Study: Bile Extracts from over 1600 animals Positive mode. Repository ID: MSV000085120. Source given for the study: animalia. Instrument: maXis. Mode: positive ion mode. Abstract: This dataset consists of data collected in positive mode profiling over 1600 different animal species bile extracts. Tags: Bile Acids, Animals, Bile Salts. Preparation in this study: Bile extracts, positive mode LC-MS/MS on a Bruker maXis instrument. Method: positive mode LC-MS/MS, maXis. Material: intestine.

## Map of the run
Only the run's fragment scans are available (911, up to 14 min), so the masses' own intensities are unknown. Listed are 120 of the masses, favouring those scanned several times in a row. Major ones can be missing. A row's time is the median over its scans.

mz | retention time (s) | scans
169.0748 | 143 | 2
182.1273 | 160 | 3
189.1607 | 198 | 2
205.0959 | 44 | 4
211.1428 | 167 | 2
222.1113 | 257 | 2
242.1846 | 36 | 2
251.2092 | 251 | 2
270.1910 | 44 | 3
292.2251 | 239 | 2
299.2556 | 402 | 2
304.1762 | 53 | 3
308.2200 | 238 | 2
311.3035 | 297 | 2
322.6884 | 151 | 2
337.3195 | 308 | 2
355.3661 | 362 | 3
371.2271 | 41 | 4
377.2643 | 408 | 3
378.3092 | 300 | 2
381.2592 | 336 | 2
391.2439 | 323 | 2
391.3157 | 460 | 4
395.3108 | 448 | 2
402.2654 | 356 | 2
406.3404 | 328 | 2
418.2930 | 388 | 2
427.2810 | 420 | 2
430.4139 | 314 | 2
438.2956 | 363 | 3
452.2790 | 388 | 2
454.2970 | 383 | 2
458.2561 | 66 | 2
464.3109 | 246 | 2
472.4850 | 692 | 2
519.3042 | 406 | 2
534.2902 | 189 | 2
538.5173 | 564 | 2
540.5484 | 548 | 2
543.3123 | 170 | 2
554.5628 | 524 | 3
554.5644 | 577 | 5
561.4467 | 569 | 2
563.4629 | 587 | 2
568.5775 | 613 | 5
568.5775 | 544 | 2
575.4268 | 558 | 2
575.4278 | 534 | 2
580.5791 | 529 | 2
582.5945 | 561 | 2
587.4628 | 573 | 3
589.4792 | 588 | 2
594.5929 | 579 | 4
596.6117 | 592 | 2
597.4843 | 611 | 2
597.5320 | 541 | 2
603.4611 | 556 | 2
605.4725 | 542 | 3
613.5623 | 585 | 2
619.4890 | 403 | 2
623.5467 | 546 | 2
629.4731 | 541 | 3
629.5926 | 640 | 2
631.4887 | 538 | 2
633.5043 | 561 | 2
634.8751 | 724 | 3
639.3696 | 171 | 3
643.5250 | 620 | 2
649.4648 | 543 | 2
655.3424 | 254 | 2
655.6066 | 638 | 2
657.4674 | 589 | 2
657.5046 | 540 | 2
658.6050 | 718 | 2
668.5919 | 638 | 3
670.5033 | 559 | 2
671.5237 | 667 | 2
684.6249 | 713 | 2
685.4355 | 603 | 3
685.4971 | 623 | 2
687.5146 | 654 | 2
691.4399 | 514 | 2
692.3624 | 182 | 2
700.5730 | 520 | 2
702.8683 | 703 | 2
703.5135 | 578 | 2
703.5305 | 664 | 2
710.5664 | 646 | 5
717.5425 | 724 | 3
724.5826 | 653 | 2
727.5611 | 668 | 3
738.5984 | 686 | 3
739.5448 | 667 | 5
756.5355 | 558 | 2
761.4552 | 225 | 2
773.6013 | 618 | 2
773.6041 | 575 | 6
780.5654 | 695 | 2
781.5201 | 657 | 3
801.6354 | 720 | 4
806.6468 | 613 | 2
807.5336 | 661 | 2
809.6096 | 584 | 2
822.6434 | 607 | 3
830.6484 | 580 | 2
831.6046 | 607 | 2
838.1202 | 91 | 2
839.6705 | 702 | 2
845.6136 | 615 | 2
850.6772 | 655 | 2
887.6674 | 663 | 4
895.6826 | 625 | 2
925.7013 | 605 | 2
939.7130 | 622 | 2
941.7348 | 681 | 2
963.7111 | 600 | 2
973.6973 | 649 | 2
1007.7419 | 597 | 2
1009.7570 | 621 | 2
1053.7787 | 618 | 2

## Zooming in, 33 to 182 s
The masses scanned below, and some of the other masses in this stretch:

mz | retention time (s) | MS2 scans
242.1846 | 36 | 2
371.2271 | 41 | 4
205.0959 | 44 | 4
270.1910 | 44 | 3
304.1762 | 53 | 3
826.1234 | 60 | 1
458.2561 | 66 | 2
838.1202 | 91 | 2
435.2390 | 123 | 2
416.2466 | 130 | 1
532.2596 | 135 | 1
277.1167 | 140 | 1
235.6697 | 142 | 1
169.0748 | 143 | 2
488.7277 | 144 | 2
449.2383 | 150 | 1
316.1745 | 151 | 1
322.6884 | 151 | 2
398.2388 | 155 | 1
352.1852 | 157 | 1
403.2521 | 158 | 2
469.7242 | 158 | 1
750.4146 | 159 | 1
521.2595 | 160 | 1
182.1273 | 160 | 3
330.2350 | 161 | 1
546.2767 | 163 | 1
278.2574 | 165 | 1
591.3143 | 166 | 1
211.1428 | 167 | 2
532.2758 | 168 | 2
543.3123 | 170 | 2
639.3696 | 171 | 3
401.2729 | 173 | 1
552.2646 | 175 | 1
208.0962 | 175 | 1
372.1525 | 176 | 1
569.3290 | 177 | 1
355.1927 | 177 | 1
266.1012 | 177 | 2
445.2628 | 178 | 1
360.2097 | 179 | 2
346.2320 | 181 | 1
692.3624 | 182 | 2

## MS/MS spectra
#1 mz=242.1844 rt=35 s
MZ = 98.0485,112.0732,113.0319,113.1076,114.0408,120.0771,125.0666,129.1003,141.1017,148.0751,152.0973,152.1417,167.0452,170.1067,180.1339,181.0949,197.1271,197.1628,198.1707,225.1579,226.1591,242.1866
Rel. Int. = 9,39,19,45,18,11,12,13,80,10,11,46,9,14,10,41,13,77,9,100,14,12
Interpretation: Likely formula C12H23N3O2 ([M+H]+, ion C12H24N3O2+). (p = 0.83).
Annotated peaks:
- m/z 113.1076 C6H13N2+ (C6H11NO2 lost)
- m/z 120.0771 C3H10N3O2+ (C9H14 lost)
- m/z 129.1003 C6H13N2O+ (C6H11NO lost)
- m/z 141.1017 C7H13N2O+ (C5H11NO lost)
- m/z 152.1417 C10H18N+ (C2H6N2O2 lost)
- m/z 197.1271 C10H17N2O2+ (C2H7N lost)
- m/z 197.1628 C11H21N2O+ (CH3NO lost)
- m/z 225.1579 C12H21N2O2+ (NH3 lost)
- m/z 242.1866 precursor
Structure candidates for C12H23N3O2 [M+H]+, most likely first:
- 3-(4-aminobutyl)-6-(2-methylpropyl)piperazine-2,5-dione, CC(C)CC1NC(=O)C(CCCCN)NC1=O 0.25
- 3-(4-aminobutyl)-6-[(2S)-butan-2-yl]piperazine-2,5-dione, CCC(C)C1NC(=O)C(CCCCN)NC1=O (in silico) 0.06
- not listed 0.69

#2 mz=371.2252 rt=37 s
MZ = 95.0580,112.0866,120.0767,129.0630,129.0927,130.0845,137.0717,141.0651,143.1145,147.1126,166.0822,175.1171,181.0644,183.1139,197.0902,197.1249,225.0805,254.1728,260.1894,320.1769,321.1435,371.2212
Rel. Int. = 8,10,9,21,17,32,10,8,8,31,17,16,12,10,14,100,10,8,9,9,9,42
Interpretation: Ion formula probably C17H31N4O5+. This scan alone may not settle the call.

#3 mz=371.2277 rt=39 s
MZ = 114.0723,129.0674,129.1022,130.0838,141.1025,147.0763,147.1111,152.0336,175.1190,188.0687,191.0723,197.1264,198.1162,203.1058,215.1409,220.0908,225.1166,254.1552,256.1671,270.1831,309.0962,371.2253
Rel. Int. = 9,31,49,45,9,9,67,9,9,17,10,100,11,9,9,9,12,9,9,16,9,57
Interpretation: Likely formula C17H30N4O5 ([M+H]+, ion C17H31N4O5+). This scan alone may not settle the call. (p = 0.87).
Annotated peaks:
- m/z 129.1022 C6H13N2O+
- m/z 141.1025 C7H13N2O+
- m/z 147.0763 C5H11N2O3+
- m/z 147.1111 C6H15N2O2+
- m/z 152.0336 C7H6NO3+
- m/z 188.0687 C11H10NO2+
- m/z 197.1264 C10H17N2O2+ (C7H14N2O3 lost)
- m/z 203.1058 C13H15O2+
- m/z 215.1409 C15H19O+
- m/z 220.0908 C7H14N3O5+ (C10H17N lost)
- m/z 225.1166 C6H17N4O5+ (C11H14 lost)
- m/z 371.2253 precursor
Structure candidates for C17H30N4O5 [M+H]+, most likely first:
- Pyroglutamylisoleucyllysine, CCC(C)C(NC(=O)C1CCC(=O)N1)C(=O)NC(CCCCN)C(=O)O 0.20
- PyroGlu-Leu-Lys, CC(C)CC(NC(=O)C1CCC(=O)N1)C(=O)NC(CCCCN)C(=O)O 0.15
- not listed 0.65

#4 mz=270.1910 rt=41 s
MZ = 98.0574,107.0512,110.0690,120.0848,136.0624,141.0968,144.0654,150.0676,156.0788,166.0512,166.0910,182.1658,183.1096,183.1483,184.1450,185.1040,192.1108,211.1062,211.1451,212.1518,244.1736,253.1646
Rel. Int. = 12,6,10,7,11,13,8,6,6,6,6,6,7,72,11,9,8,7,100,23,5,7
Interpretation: Ion formula probably C12H24N5O2+. (p = 0.66).
Annotated peaks:
- m/z 183.1483 C10H19N2O+ (C2H5N3O lost)
- m/z 192.1108 C10H14N3O+
- m/z 244.1736 C10H22N5O2+ (C2H2 lost)
- m/z 253.1646 C12H21N4O2+ (NH3 lost)
Structure candidates for C12H23N5O2 [M+H]+, most likely first:
- cyclo(L-Leu-Arg), CC(C)CC1NC(=O)C(CCCNC(=N)N)NC1=O 0.40
- CCC(C)C1NC(=O)C(CCCNC(=N)N)NC1=O (in silico) 0.03
- not listed 0.57

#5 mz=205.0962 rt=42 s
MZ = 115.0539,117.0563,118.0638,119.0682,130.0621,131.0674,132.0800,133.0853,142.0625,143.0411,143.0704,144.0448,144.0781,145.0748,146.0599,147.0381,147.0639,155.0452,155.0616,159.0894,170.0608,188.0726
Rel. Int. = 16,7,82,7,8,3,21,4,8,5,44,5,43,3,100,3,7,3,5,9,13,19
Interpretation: The ion is C11H13N2O2+. This scan alone may not settle the call. (p = 0.90).
Annotated peaks:
- m/z 115.0539 C9H7+ (C2H6N2O2 lost)
- m/z 118.0638 C8H8N+ (C3H5NO2 lost)
- m/z 132.0800 C9H10N+ (C2H3NO2 lost)
- m/z 146.0599 C9H8NO+ (C2H5NO lost)
- m/z 159.0894 C10H11N2+ (CH2O2 lost)
Structure candidates for C11H12N2O2 [M+H]+, most likely first:
- Tryptophan, NC(Cc1c[nH]c2ccccc12)C(=O)O 0.19
- not listed 0.81

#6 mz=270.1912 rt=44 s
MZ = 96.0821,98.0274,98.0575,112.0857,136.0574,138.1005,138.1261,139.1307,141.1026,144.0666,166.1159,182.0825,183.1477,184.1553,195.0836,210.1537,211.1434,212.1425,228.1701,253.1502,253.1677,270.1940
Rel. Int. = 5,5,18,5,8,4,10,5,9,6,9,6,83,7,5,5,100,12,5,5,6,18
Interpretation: Tentatively cyclo(L-Leu-Arg), CC(C)CC1NC(=O)C(CCCNC(=N)N)NC1=O or a related isomer (C12H23N5O2, [M+H]+). (p = 0.59).
Annotated peaks:
- m/z 112.0857 C5H10N3+ (C7H14N2O2 lost)
- m/z 138.1005 C7H12N3+ (C5H12N2O2 lost)
- m/z 138.1261 C9H16N+ (C3H8N4O2 lost)
- m/z 183.1477 C10H19N2O+ (C2H5N3O lost)
- m/z 184.1553 C8H18N5+ (C4H6O2 lost)
- m/z 211.1434 C11H19N2O2+ (CH5N3 lost)
- m/z 228.1701 C11H22N3O2+ (CH2N2 lost)

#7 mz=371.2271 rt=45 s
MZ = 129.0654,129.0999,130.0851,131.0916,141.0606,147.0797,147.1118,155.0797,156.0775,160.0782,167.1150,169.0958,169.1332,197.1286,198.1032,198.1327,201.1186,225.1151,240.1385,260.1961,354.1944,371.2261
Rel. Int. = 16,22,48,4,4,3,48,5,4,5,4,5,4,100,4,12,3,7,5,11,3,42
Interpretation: Likely formula C17H30N4O5 ([M+H]+, ion C17H31N4O5+). (p = 0.80).
Annotated peaks:
- m/z 129.0654 C5H9N2O2+
- m/z 130.0851 C6H12NO2+
- m/z 131.0916 C4H11N4O+
- m/z 147.1118 C6H15N2O2+
- m/z 155.0797 C7H11N2O2+
- m/z 169.0958 C8H13N2O2+
- m/z 197.1286 C10H17N2O2+ (C7H14N2O3 lost)
- m/z 240.1385 C16H18NO+
- m/z 260.1961 C12H26N3O3+ (C5H5NO2 lost)
- m/z 371.2261 precursor
Structure candidates for C17H30N4O5 [M+H]+, most likely first:
- Pyroglutamylisoleucyllysine, CCC(C)C(NC(=O)C1CCC(=O)N1)C(=O)NC(CCCCN)C(=O)O 0.11
- PyroGlu-Leu-Lys, CC(C)CC(NC(=O)C1CCC(=O)N1)C(=O)NC(CCCCN)C(=O)O 0.11
- not listed 0.78

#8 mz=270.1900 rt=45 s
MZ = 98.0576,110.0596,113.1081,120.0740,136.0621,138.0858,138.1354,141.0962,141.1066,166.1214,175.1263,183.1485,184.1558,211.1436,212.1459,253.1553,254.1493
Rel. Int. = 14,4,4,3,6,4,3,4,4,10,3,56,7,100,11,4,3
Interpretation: Tentatively cyclo(L-Leu-Arg), CC(C)CC1NC(=O)C(CCCNC(=N)N)NC1=O or a related isomer (C12H23N5O2, [M+H]+). (p = 0.51).
Annotated peaks:
- m/z 166.1214 C10H16NO+ (C2H8N4O lost)
- m/z 183.1485 C10H19N2O+ (C2H5N3O lost)
- m/z 211.1436 C11H19N2O2+ (CH5N3 lost)
Structure candidates for C12H23N5O2 [M+H]+, most likely first:
- cyclo(L-Leu-Arg), CC(C)CC1NC(=O)C(CCCNC(=N)N)NC1=O 0.45
- CCC(C)C1NC(=O)C(CCCNC(=N)N)NC1=O (in silico) 0.08
- not listed 0.47

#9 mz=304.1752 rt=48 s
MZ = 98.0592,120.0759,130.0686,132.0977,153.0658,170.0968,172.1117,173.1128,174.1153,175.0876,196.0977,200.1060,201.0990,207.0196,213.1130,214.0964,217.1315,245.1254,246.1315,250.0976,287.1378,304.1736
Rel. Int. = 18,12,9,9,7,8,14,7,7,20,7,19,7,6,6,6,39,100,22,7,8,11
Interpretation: [M+H]+ of C15H21N5O2; probably N=C(N)NCCCC1NC(=O)C(Cc2ccccc2)NC1=O or a near isomer. (p = 0.70).
Annotated peaks:
- m/z 98.0592 C5H8NO+
- m/z 120.0759 C3H10N3O2+ (C12H12N2 lost)
- m/z 153.0658 C7H9N2O2+ (C8H13N3 lost)
- m/z 172.1117 C12H14N+ (C3H8N4O2 lost)
- m/z 200.1060 C13H14NO+ (C2H8N4O lost)
- m/z 213.1130 C12H13N4+ (C3H9NO2 lost)
- m/z 214.0964 C12H12N3O+ (C3H10N2O lost)
- m/z 217.1315 C13H17N2O+ (C2H5N3O lost)
- m/z 304.1736 precursor

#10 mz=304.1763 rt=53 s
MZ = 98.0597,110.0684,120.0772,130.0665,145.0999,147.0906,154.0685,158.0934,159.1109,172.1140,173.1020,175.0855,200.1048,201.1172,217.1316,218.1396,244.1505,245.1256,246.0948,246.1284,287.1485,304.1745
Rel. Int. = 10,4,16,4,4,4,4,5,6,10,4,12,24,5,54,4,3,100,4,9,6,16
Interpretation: [M+H]+ of C15H21N5O2; probably N=C(N)NCCCC1NC(=O)C(Cc2ccccc2)NC1=O or a near isomer. (p = 0.76).
Annotated peaks:
- m/z 98.0597 C5H8NO+
- m/z 120.0772 C3H10N3O2+ (C12H12N2 lost)
- m/z 145.0999 C11H13+ (C4H9N5O2 lost)
- m/z 159.1109 C7H15N2O2+ (C8H7N3 lost)
- m/z 175.0855 C10H11N2O+ (C5H11N3O lost)
- m/z 200.1048 C13H14NO+ (C2H8N4O lost)
- m/z 217.1316 C13H17N2O+ (C2H5N3O lost)
- m/z 245.1256 C14H17N2O2+ (CH5N3 lost)
- m/z 287.1485 C15H19N4O2+ (NH3 lost)
- m/z 304.1745 precursor

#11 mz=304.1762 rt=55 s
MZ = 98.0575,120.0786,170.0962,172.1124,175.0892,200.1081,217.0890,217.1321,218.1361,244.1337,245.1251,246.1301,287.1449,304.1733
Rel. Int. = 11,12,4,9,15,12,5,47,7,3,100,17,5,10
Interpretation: [M+H]+ of C15H21N5O2; probably N=C(N)NCCCC1NC(=O)C(Cc2ccccc2)NC1=O or a near isomer. (p = 0.72).
Annotated peaks:
- m/z 120.0786 C8H10N+ (C7H12N4O2 lost)
- m/z 217.1321 C13H17N2O+ (C2H5N3O lost)
- m/z 304.1733 precursor

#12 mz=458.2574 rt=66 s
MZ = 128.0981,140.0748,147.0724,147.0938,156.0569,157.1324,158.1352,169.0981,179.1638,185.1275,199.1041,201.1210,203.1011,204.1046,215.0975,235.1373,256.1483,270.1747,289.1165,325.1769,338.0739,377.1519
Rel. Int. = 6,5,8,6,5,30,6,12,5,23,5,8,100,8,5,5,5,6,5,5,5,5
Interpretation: Ion formula probably C20H36N5O7+. This ion alone may not settle the call. (p = 0.57).
Annotated peaks:
- m/z 157.1324 C8H17N2O+
- m/z 185.1275 C9H17N2O2+
- m/z 201.1210 C9H17N2O3+
- m/z 203.1011 C8H15N2O4+
- m/z 215.0975 C4H15N4O6+
- m/z 235.1373 C8H19N4O4+
- m/z 256.1483 C8H22N3O6+
- m/z 270.1747 C8H24N5O5+ (C12H12O2 lost)

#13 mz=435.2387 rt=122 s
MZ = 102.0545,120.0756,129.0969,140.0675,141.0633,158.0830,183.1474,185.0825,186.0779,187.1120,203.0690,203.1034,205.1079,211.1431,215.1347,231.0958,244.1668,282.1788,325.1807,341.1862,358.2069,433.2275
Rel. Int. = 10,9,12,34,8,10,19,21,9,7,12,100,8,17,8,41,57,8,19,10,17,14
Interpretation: Probably not a sample metabolite as such: magnesium adduct ion, MgC15H38N3O8Na+. (p = 0.59)

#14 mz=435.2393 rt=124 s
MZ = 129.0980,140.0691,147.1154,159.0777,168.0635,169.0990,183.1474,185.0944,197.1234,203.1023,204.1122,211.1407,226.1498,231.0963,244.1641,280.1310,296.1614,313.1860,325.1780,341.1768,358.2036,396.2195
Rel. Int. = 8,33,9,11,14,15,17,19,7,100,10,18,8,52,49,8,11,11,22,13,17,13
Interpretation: Probably not a sample metabolite as such: magnesium adduct ion, MgC15H38N3O8Na+. (p = 0.59)

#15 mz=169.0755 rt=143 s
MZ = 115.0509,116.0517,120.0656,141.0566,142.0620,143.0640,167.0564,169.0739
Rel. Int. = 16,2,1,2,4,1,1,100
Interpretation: The ion is C11H9N2+. This scan alone may not settle the call.

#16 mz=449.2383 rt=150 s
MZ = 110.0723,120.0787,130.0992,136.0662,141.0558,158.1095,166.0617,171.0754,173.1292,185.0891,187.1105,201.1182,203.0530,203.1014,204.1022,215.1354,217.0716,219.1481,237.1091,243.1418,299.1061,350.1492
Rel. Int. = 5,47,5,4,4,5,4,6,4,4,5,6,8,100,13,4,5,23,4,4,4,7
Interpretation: Likely formula C22H32N4O6 ([M+H]+, ion C22H33N4O6+). This scan alone may not settle the call. (p = 0.75).
Annotated peaks:
- m/z 120.0787 C8H10N+
- m/z 171.0754 C7H11N2O3+
- m/z 187.1105 C13H15O+
- m/z 203.0530 C8H11O6+
- m/z 203.1014 C8H15N2O4+
- m/z 219.1481 C13H19N2O+
- m/z 243.1418 C10H19N4O3+
- m/z 350.1492 C20H20N3O3+
Structure candidates for C22H32N4O6 [M+H]+, most likely first:
- CCC(C)C(NC(=O)CN)C(=O)N1CCCC1C(=O)NC(Cc1ccc(O)cc1)C(=O)O (in silico) 0.12
- not listed 0.88

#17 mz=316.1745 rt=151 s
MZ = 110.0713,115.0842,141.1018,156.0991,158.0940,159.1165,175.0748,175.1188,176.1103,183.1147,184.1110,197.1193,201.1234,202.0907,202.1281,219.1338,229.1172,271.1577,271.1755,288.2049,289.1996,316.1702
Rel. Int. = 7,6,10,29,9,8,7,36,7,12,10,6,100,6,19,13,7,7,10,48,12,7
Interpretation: Ion formula probably C15H26NO6+. This spectrum alone may not be enough to confirm it. Some main peaks are unassigned, so the spectrum may be mixed.

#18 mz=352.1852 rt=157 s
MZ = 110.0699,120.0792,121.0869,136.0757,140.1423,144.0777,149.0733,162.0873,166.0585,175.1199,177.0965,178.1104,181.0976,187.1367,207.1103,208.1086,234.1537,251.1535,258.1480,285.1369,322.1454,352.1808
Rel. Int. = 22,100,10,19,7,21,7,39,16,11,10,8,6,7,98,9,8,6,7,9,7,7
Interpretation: Ion formula probably C17H26N3O5+. (p = 0.59).
Annotated peaks:
- m/z 110.0699 C5H8N3+
- m/z 120.0792 C8H10N+
- m/z 136.0757 C8H10NO+
- m/z 140.1423 C9H18N+
- m/z 166.0585 C7H8N3O2+ (C10H18O3 lost)
- m/z 207.1103 C11H15N2O2+ (C6H11NO3 lost)
- m/z 258.1480 C16H20NO2+ (CH6N2O3 lost)
- m/z 352.1808 precursor
Structure candidates for C17H25N3O5 [M+H]+, most likely first:
- Ser-Phe-Val, CC(C)C(NC(=O)C(Cc1ccccc1)NC(=O)C(N)CO)C(=O)O 0.34
- Phe-Ser-Val, CC(C)C(NC(=O)C(CO)NC(=O)C(N)Cc1ccccc1)C(=O)O 0.07
- CC(C)C(NC(=O)C(Cc1ccccc1)NC(=O)C(O)CN)C(=O)O 0.07
- not listed 0.52

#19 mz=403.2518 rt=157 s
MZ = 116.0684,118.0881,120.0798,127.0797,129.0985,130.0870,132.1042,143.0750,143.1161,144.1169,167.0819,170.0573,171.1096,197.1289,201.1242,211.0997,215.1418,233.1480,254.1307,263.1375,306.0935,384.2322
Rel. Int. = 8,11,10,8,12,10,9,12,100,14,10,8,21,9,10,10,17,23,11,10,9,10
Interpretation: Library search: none. No formula scored well. By mass alone: 120.0798 C8H10N+, 116.0684 C5H10NO2+.

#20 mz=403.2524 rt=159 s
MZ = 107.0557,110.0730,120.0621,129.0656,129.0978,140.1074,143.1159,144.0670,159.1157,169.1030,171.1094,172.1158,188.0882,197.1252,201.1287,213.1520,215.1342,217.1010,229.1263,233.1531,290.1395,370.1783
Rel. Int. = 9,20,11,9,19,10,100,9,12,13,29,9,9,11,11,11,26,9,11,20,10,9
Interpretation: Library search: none. No formula scored well. By mass alone: 159.1157 C12H15+.

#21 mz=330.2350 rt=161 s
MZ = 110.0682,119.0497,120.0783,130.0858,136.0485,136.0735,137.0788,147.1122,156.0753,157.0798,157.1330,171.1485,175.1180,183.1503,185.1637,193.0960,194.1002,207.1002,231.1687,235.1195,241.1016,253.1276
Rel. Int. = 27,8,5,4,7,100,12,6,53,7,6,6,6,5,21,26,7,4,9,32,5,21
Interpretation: Ion formula probably C16H32N3O4+. This scan alone may not settle the call. (p = 0.72).
Annotated peaks:
- m/z 130.0858 C6H12NO2+
- m/z 136.0485 C6H6N3O+
- m/z 136.0735 C8H10NO+
- m/z 147.1122 C6H15N2O2+ (C10H17NO2 lost)
- m/z 156.0753 C6H10N3O2+ (C10H22O2 lost)
- m/z 157.1330 C8H17N2O+ (C8H15NO3 lost)
- m/z 171.1485 C9H19N2O+ (C7H13NO3 lost)
- m/z 185.1637 C10H21N2O+ (C6H11NO3 lost)
- m/z 231.1687 C11H23N2O3+ (C5H9NO lost)
Structure candidates for C16H31N3O4 [M+H]+, most likely first:
- Leu-Val-Val, CC(C)CC(N)C(=O)NC(C(=O)NC(C(=O)O)C(C)C)C(C)C 0.10
- Val-Ile-Val, CCC(C)C(NC(=O)C(N)C(C)C)C(=O)NC(C(=O)O)C(C)C 0.04
- Ile-Val-Val, CCC(C)C(N)C(=O)NC(C(=O)NC(C(=O)O)C(C)C)C(C)C 0.03
- not listed 0.83

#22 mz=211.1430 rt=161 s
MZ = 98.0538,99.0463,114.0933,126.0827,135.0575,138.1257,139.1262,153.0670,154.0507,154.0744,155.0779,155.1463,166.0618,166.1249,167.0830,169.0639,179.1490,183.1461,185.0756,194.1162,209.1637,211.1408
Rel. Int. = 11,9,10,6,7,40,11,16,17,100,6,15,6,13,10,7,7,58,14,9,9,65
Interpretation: The ion is C11H19N2O2+.

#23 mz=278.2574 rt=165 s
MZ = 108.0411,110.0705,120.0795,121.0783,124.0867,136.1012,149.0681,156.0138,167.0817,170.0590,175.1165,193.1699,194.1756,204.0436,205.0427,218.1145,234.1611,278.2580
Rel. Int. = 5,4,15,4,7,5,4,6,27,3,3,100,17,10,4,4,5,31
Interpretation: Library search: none. Candidate ion formulas, none certain: C17H32N3+, score 0.27.

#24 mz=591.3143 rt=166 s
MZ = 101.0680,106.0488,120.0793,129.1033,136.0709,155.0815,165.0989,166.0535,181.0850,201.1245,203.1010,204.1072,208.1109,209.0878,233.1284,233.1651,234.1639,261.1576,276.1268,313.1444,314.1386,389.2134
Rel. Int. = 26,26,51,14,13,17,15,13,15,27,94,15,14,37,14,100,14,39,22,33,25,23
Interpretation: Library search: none. No formula scored well. By mass alone: 106.0488 C3H8NO3+.

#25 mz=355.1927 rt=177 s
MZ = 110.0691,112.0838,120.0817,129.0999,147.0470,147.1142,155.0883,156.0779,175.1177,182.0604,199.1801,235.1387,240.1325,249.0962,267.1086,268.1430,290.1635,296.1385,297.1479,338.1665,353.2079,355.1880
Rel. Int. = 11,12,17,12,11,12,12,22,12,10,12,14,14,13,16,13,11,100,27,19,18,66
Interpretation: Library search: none. No formula scored well. Neutral losses: NH3 to 338.1665.

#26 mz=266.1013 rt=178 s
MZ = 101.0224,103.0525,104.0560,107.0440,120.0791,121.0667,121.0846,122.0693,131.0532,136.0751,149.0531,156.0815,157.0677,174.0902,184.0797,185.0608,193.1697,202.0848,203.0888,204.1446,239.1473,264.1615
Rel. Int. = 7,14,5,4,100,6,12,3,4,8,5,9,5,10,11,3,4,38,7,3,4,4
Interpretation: Tentatively N-succinyl-phenylalanine, O=C(O)CCC(=O)NC(Cc1ccccc1)C(=O)O (C13H15NO5, [M+H]+). (p = 0.67). Class: Carboxylic acids and derivatives.
Annotated peaks:
- m/z 101.0224 C4H5O3+ (C9H11NO2 lost)
- m/z 103.0525 C8H7+ (C5H9NO5 lost)
- m/z 120.0791 C8H10N+ (C5H6O5 lost)
- m/z 136.0751 C8H10NO+ (C5H6O4 lost)
- m/z 174.0902 C11H12NO+ (C2H4O4 lost)
- m/z 202.0848 C12H12NO2+ (CH2O2 + H2O lost)
Structure candidates for C13H15NO5 [M+H]+, most likely first:
- N-succinyl-phenylalanine, O=C(O)CCC(=O)NC(Cc1ccccc1)C(=O)O 0.67
- not listed 0.33

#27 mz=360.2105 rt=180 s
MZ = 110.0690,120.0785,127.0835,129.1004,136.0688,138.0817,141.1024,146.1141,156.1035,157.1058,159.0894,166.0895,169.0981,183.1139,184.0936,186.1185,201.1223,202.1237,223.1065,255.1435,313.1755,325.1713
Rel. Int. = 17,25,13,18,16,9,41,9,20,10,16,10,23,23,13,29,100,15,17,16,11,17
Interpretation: Likely formula C16H29N3O6 ([M+H]+, ion C16H30N3O6+). (p = 0.93). Class: Polypeptides. This scan alone may not settle the call.
Annotated peaks:
- m/z 129.1004 C6H13N2O+
- m/z 141.1024 C7H13N2O+
- m/z 159.0894 C10H11N2+
- m/z 201.1223 C9H17N2O3+ (C7H13NO3 lost)
- m/z 313.1755 C15H25N2O5+ (CH5NO lost)
- m/z 325.1713 C16H25N2O5+ (H2O + NH3 lost)
Structure candidates for C16H29N3O6 [M+H]+, most likely first:
- Asp-Ile-Ile, CCC(C)C(NC(=O)C(NC(=O)C(N)CC(=O)O)C(C)CC)C(=O)O 0.10
- Asp-Leu-Ile, CCC(C)C(NC(=O)C(CC(C)C)NC(=O)C(N)CC(=O)O)C(=O)O 0.07
- Asp-Leu-Leu, CC(C)CC(NC(=O)C(CC(C)C)NC(=O)C(N)CC(=O)O)C(=O)O 0.07
- Asp-Ile-Leu, CCC(C)C(NC(=O)C(N)CC(=O)O)C(=O)NC(CC(C)C)C(=O)O 0.07
- not listed 0.69

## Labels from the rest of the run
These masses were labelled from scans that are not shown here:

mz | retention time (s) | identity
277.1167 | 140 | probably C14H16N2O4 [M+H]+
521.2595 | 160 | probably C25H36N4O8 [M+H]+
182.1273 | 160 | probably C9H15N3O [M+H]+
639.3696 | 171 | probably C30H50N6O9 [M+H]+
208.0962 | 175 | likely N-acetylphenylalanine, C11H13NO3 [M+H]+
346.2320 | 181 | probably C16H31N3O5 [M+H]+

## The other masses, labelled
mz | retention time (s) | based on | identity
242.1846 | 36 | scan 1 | probably C12H23N3O2 [M+H]+
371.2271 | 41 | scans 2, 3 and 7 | probably C17H30N4O5 [M+H]+
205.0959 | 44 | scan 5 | probably C11H13N2O2+
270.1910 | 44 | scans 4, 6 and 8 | tentatively cyclo(L-Leu-Arg) or an isomer, C12H23N5O2 [M+H]+
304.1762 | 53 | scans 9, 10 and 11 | likely N=C(N)NCCCC1NC(=O)C(Cc2ccccc2)NC1=O or an isomer, C15H21N5O2 [M+H]+
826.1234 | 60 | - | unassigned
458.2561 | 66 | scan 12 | tentatively C20H36N5O7+
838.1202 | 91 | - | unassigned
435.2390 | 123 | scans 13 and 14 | probably a magnesium adduct ion
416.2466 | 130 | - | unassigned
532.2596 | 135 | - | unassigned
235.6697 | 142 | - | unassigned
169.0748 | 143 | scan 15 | probably C11H9N2+
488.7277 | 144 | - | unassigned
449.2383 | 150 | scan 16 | probably C22H32N4O6 [M+H]+
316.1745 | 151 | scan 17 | tentatively C15H26NO6+ (the spectrum may be mixed)
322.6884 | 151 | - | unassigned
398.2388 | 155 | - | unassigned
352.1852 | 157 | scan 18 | tentatively C17H26N3O5+
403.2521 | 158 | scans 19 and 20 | unassigned
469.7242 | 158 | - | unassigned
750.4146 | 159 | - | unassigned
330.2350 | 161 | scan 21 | tentatively C16H32N3O4+
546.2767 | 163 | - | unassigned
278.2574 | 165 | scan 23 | unassigned
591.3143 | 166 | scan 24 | unassigned
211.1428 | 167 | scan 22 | probably C11H19N2O2+
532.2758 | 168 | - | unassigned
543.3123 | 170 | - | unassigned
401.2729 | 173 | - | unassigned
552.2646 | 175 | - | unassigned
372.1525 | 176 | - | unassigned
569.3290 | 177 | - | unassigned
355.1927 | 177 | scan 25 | unassigned
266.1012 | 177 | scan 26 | tentatively N-succinyl-phenylalanine, C13H15NO5 [M+H]+
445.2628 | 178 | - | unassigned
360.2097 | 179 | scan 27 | probably C16H29N3O6 [M+H]+
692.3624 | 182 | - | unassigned